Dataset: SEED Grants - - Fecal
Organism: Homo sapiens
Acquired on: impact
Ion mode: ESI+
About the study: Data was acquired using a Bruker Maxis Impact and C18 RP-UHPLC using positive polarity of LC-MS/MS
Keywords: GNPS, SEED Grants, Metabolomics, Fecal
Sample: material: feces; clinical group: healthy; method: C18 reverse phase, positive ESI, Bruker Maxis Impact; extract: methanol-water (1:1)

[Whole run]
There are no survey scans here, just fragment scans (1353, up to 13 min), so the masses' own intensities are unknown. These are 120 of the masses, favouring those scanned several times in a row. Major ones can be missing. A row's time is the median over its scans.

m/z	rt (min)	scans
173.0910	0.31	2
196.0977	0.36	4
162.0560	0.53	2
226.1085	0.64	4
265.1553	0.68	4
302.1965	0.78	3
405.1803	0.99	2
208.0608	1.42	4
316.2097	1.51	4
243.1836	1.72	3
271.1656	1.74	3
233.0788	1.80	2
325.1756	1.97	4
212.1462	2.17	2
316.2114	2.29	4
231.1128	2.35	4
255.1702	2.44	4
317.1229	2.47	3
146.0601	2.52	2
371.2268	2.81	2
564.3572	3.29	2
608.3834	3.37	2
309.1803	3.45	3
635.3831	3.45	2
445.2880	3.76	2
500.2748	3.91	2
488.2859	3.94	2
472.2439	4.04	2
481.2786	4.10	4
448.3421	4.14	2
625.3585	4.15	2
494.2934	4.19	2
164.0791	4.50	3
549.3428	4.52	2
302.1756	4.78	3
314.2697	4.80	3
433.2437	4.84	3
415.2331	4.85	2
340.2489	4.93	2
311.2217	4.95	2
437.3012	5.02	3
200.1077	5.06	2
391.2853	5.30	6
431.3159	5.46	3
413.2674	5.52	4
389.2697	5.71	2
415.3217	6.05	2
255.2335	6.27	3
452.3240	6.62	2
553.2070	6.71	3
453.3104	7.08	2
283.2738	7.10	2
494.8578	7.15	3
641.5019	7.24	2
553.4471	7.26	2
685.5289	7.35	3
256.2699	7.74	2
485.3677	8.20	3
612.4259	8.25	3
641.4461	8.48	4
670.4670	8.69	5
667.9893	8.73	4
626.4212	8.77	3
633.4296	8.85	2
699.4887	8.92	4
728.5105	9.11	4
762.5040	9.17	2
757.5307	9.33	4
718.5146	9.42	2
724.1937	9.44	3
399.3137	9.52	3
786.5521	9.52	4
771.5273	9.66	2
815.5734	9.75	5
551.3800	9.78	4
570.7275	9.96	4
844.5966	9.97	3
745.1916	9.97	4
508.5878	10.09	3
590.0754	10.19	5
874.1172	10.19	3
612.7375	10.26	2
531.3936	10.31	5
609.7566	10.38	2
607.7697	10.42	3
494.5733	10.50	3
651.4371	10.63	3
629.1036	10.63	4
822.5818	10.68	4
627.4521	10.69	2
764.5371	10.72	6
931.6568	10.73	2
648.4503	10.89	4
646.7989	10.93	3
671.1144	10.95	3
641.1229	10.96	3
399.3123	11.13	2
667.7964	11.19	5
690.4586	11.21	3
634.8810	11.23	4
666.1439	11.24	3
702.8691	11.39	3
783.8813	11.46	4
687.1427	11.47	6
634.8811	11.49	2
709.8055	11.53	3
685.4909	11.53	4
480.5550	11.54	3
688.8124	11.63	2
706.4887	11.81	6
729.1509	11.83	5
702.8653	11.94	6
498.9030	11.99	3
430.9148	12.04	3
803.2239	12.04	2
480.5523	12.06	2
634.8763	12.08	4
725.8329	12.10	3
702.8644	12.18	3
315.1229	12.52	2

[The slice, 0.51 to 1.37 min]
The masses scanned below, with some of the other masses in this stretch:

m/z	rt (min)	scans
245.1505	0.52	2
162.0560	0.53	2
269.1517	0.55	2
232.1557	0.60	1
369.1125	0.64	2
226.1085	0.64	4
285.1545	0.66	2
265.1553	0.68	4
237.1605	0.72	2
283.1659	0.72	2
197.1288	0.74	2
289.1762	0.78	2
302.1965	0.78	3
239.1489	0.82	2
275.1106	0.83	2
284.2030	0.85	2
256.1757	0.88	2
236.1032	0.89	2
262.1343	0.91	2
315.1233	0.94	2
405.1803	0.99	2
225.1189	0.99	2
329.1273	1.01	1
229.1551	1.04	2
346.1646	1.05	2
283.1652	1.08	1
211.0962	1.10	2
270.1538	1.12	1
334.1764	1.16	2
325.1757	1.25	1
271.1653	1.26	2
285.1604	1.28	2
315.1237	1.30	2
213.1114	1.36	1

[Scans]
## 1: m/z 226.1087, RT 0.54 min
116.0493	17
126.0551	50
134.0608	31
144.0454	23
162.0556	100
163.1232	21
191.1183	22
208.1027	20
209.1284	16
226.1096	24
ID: Ion formula probably C11H16NO4+.
Fragment ions:
m/z 116.0493 C8H6N+
m/z 126.0551 C6H8NO2+
m/z 134.0608 C8H8NO+ loss of C3H8O3
m/z 144.0454 C9H6NO+
m/z 162.0556 C9H8NO2+
m/z 226.1096 precursor

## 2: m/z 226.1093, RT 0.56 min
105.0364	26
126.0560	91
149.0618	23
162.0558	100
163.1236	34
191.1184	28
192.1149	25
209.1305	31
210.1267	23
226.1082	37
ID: Ion formula probably C11H16NO4+. A better scan would help confirm this.
Fragment ions:
m/z 126.0560 C6H8NO2+
m/z 149.0618 C9H9O2+ loss of C2H7NO2
m/z 162.0558 C9H8NO2+
m/z 226.1082 precursor

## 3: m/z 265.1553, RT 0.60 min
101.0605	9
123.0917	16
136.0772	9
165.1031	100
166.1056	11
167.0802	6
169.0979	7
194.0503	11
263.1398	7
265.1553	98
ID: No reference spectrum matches. Formula candidates: C14H21N2O3+, score 0.21; C12H26O4P+, score 0.08.

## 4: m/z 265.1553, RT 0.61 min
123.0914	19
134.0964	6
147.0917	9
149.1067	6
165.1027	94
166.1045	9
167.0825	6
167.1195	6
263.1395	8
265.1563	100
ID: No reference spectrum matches. Formula candidates: C14H21N2O3+, score 0.42.

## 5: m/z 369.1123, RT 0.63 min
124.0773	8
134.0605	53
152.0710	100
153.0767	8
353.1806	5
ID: Ion formula probably C16H21N2O6S+.
Fragment ions:
m/z 124.0773 C7H10NO+
m/z 134.0605 C8H8NO+
m/z 152.0710 C8H10NO2+

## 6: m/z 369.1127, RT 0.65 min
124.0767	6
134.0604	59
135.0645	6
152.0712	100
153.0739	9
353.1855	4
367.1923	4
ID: Ion formula probably C16H21N2O6S+.
Fragment ions:
m/z 124.0767 C7H10NO+
m/z 134.0604 C8H8NO+
m/z 152.0712 C8H10NO2+

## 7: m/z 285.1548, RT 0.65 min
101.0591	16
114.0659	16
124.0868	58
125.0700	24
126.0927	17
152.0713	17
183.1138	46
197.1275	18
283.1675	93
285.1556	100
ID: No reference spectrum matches. Formula: undetermined.

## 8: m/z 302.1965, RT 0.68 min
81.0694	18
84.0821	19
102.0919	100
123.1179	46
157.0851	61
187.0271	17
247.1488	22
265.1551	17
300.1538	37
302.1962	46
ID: Ion formula probably C15H28NO5+.
Fragment ions:
m/z 81.0694 C6H9+
m/z 84.0821 C5H10N+
m/z 102.0919 C5H12NO+
m/z 123.1179 C9H15+
m/z 157.0851 C8H13O3+
m/z 302.1962 precursor

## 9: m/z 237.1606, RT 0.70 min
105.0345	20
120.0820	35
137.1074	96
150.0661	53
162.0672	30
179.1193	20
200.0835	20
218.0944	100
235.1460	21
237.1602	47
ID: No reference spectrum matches. Formula: undetermined. Small ions: 120.0820 C8H10N+.

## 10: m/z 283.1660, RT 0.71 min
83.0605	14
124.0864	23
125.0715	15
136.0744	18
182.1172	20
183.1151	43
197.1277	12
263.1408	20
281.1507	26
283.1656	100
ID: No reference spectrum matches. Formula: undetermined.

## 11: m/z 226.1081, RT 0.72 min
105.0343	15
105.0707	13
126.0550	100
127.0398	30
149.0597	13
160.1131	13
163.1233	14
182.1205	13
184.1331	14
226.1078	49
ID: Likely formula C11H15NO4 ([M+H]+, ion C11H16NO4+).
Fragment ions:
m/z 105.0343 C7H5O+
m/z 105.0707 C8H9+
m/z 126.0550 C6H8NO2+
m/z 127.0398 C6H7O3+ loss of C5H9NO
m/z 149.0597 C9H9O2+ loss of C2H7NO2
m/z 226.1078 precursor

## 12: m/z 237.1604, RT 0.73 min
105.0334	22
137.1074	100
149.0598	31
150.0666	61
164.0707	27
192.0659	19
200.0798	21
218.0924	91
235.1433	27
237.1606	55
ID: Ion formula probably C13H21N2O2+. This spectrum alone may not be enough to confirm it.
Fragment ions:
m/z 105.0334 C7H5O+
m/z 137.1074 C8H13N2+
m/z 149.0598 C9H9O2+ loss of C4H12N2
m/z 164.0707 C9H10NO2+ loss of C4H11N
m/z 237.1606 precursor

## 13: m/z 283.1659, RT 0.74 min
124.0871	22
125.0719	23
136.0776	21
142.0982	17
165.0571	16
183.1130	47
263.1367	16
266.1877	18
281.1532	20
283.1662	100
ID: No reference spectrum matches. Formula candidates: C14H23N2O4+, score 0.72. If right, neutral C14H22N2O4, [M+H]+. Assuming C14H23N2O4+: peaks explained: 183.1130 C9H15N2O2+, 136.0776 C8H10NO+, 125.0719 C6H9N2O+.

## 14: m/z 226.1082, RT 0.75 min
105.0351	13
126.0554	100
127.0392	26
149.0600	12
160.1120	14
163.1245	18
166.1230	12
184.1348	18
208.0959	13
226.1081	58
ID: Likely formula C11H15NO4 ([M+H]+, ion C11H16NO4+).
Fragment ions:
m/z 105.0351 C7H5O+
m/z 126.0554 C6H8NO2+
m/z 127.0392 C6H7O3+ loss of C5H9NO
m/z 149.0600 C9H9O2+ loss of C2H7NO2
m/z 208.0959 C11H14NO3+ loss of H2O
m/z 226.1081 precursor

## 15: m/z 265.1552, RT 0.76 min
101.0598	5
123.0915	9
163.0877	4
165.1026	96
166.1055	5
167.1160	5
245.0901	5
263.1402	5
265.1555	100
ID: Likely formula C14H20N2O3 ([M+H]+, ion C14H21N2O3+). A better scan would help confirm this.
Fragment ions:
m/z 101.0598 C5H9O2+
m/z 123.0915 C7H11N2+
m/z 163.0877 C9H11N2O+
m/z 165.1026 C9H13N2O+
m/z 265.1555 precursor

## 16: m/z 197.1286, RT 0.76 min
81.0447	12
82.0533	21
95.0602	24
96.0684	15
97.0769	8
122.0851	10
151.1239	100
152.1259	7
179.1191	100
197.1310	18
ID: The ion is C10H17N2O2+.
Fragment ions:
m/z 81.0447 C4H5N2+
m/z 95.0602 C5H7N2+
m/z 97.0769 C5H9N2+
m/z 151.1239 C9H15N2+ loss of CH2O2
m/z 179.1191 C10H15N2O+ loss of H2O
m/z 197.1310 precursor

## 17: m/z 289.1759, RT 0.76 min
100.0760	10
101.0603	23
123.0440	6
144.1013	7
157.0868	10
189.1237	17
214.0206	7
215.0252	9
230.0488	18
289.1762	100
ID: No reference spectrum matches. Formula: undetermined.

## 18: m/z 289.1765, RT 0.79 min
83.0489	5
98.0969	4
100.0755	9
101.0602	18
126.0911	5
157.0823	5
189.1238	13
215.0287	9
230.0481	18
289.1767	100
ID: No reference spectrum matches. Formula: undetermined. Small ions: 98.0969 C6H12N+.

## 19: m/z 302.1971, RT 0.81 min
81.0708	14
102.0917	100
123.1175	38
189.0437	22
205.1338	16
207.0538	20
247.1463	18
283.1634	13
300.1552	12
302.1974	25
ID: Ion formula probably C15H28NO5+. A better scan would help confirm this.
Fragment ions:
m/z 81.0708 C6H9+
m/z 102.0917 C5H12NO+
m/z 123.1175 C9H15+
m/z 302.1974 precursor

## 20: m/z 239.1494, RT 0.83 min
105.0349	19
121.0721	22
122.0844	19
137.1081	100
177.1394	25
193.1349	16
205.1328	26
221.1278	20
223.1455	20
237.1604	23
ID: Ion formula probably C11H19N4O2+. This spectrum alone may not be enough to confirm it.
Fragment ions:
m/z 105.0349 C7H5O+
m/z 137.1081 C8H13N2+

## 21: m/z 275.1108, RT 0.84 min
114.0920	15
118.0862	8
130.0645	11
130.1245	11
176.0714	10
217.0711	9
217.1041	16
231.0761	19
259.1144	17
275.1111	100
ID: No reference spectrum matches. Formula: undetermined. Small ions: 130.1245 C7H16NO+, 118.0862 C5H12NO2+.

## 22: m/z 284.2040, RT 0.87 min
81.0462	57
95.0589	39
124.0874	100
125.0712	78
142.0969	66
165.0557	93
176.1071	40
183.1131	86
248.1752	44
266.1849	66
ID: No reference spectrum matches. Formula: undetermined. Small ions: 81.0462 C4H5N2+.

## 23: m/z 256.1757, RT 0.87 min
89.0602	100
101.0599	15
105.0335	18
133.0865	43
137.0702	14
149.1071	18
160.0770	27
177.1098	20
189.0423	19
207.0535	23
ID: Tentatively pentaethylene glycol, OCCOCCOCCOCCOCCO (C10H22O6, [M+NH4]+). A better scan would help confirm this.
Fragment ions:
m/z 89.0602 C4H9O2+
m/z 101.0599 C5H9O2+
m/z 105.0335 C7H5O+
m/z 133.0865 C6H13O3+
Chance of each structure for C10H22O6 [M+NH4]+:
pentaethylene glycol, OCCOCCOCCOCCOCCO (0.53)
2-[1-[1-[1-(2-hydroxyethoxy)ethoxy]ethoxy]ethoxy]ethanol, CC(OCCO)OC(C)OC(C)OCCO (0.03)
not listed (0.44)

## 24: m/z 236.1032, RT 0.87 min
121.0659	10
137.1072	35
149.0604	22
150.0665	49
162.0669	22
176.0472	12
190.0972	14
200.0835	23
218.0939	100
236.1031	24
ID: Likely formula C11H13N3O3 ([M+H]+, ion C11H14N3O3+). Likely class: Carboxylic acids and derivatives.
Fragment ions:
m/z 121.0659 C8H9O+
m/z 137.1072 C8H13N2+ loss of C3HNO3
m/z 149.0604 C9H9O2+ loss of C2H5N3O
m/z 150.0665 C7H8N3O+ loss of C4H6O2
m/z 162.0669 C8H8N3O+ loss of C3H6O2
m/z 176.0472 C8H6N3O2+ loss of C3H8O
m/z 190.0972 C10H12N3O+ loss of CH2O2
m/z 200.0835 C11H10N3O+ loss of 2 H2O
m/z 218.0939 C11H12N3O2+ loss of H2O
m/z 236.1031 precursor
Chance of each structure for C11H13N3O3 [M+H]+:
O=C(O)CCCNc1nc2ccc(O)cc2[nH]1 (in silico) (0.18)
not listed (0.82)

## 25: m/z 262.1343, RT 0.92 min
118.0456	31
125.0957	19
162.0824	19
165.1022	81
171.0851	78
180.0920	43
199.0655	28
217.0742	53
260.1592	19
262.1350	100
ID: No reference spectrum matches. Formula: undetermined.

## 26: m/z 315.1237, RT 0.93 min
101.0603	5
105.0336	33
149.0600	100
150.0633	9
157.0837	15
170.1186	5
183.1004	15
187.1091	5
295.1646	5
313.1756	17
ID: Tentatively Diethylene glycol dibenzoate, O=C(OCCOCCOC(=O)c1ccccc1)c1ccccc1 (C18H18O5, [M+H]+).
Fragment ions:
m/z 101.0603 C5H9O2+
m/z 105.0336 C7H5O+
m/z 149.0600 C9H9O2+
m/z 183.1004 C10H15O3+
Chance of each structure for C18H18O5 [M+H]+:
Diethylene glycol dibenzoate, O=C(OCCOCCOC(=O)c1ccccc1)c1ccccc1 (0.53)
not listed (0.47)

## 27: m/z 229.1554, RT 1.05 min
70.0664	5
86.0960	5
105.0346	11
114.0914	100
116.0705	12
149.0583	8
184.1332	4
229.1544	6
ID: Likely formula C11H20N2O3 ([M+H]+, ion C11H21N2O3+). Likely class: Carboxylic acids and derivatives.
Fragment ions:
m/z 70.0664 C4H8N+
m/z 86.0960 C5H12N+
m/z 105.0346 C7H5O+
m/z 114.0914 C6H12NO+
m/z 116.0705 C5H10NO2+
m/z 184.1332 C10H18NO2+ loss of CH3NO
m/z 229.1544 precursor

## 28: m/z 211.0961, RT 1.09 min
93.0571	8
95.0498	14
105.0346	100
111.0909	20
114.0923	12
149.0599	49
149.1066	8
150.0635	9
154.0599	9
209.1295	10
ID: Likely formula C11H14O4 ([M+H]+, ion C11H15O4+). A better scan would help confirm this.
Fragment ions:
m/z 95.0498 C6H7O+
m/z 105.0346 C7H5O+
m/z 149.0599 C9H9O2+ loss of C2H6O2
Chance of each structure for C11H14O4 [M+H]+:
2-(2-Hydroxyethoxy)ethyl benzoate, O=C(OCCOCCO)c1ccccc1 (0.29)
2-(1-hydroxyethoxy)ethyl benzoate, CC(O)OCCOC(=O)c1ccccc1 (0.04)
(2-hydroxy-3-methoxypropyl) benzoate, COCC(O)COC(=O)c1ccccc1 (0.03)
not listed (0.64)

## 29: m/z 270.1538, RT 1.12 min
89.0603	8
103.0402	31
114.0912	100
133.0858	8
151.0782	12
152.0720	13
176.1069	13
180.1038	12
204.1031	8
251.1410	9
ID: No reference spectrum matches. Formula candidates: C10H24NO7+, score 0.24. Small ions: 89.0603 C4H9O2+.

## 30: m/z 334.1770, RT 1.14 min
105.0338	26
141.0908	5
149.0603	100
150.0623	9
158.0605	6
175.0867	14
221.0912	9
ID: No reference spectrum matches. Formula candidates: C17H24N3O4+, score 0.33.

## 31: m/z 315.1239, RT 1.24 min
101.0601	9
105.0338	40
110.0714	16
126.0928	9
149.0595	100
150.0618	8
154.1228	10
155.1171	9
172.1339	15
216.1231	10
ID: Tentatively Diethylene glycol dibenzoate, O=C(OCCOCCOC(=O)c1ccccc1)c1ccccc1 (C18H18O5, [M+H]+).
Fragment ions:
m/z 101.0601 C5H9O2+
m/z 105.0338 C7H5O+
m/z 149.0595 C9H9O2+
Chance of each structure for C18H18O5 [M+H]+:
Diethylene glycol dibenzoate, O=C(OCCOCCOC(=O)c1ccccc1)c1ccccc1 (0.67)
not listed (0.33)

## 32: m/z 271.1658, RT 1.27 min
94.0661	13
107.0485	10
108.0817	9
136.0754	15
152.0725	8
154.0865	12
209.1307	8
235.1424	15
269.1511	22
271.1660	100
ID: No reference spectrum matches. Formula: undetermined. Small ions: 108.0817 C7H10N+, 94.0661 C6H8N+.

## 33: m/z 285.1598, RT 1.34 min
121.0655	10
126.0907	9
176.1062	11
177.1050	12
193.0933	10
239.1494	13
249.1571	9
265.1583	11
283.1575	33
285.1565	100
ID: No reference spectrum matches. Formula: undetermined.

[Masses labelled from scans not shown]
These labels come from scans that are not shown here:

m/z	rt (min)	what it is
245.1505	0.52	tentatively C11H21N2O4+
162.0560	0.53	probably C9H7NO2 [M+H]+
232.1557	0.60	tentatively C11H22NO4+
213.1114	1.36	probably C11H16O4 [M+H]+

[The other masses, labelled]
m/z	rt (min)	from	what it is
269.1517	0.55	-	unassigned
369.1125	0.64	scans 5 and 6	tentatively C16H21N2O6S+
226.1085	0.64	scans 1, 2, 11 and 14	probably C11H15NO4 [M+H]+
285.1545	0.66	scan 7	unassigned
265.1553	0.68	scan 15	probably C14H20N2O3 [M+H]+
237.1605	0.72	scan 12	tentatively C13H21N2O2+
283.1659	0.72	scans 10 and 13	unassigned
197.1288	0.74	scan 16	C10H17N2O2+
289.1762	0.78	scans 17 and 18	unassigned
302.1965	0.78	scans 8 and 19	tentatively C15H28NO5+
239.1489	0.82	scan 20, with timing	tentatively C11H19N4O2+, though it may just be [M+H]+ of the molecule that gives 256.1757 (tentatively pentaethylene glycol), usually a lab contaminant
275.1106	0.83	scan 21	unassigned
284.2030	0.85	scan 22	unassigned
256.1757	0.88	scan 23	tentatively pentaethylene glycol, C10H22O6 [M+NH4]+, usually a lab contaminant
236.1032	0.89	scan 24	probably C11H13N3O3 [M+H]+
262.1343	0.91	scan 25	unassigned
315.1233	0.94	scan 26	tentatively Diethylene glycol dibenzoate, C18H18O5 [M+H]+, usually a lab contaminant
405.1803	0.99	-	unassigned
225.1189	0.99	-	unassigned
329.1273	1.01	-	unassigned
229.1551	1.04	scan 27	probably C11H20N2O3 [M+H]+
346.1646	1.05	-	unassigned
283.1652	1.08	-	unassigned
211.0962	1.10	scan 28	probably C11H14O4 [M+H]+
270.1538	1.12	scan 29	unassigned
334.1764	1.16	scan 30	unassigned
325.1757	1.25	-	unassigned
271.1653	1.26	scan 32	unassigned
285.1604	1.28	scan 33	unassigned
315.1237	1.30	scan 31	tentatively Diethylene glycol dibenzoate, C18H18O5 [M+H]+, usually a lab contaminant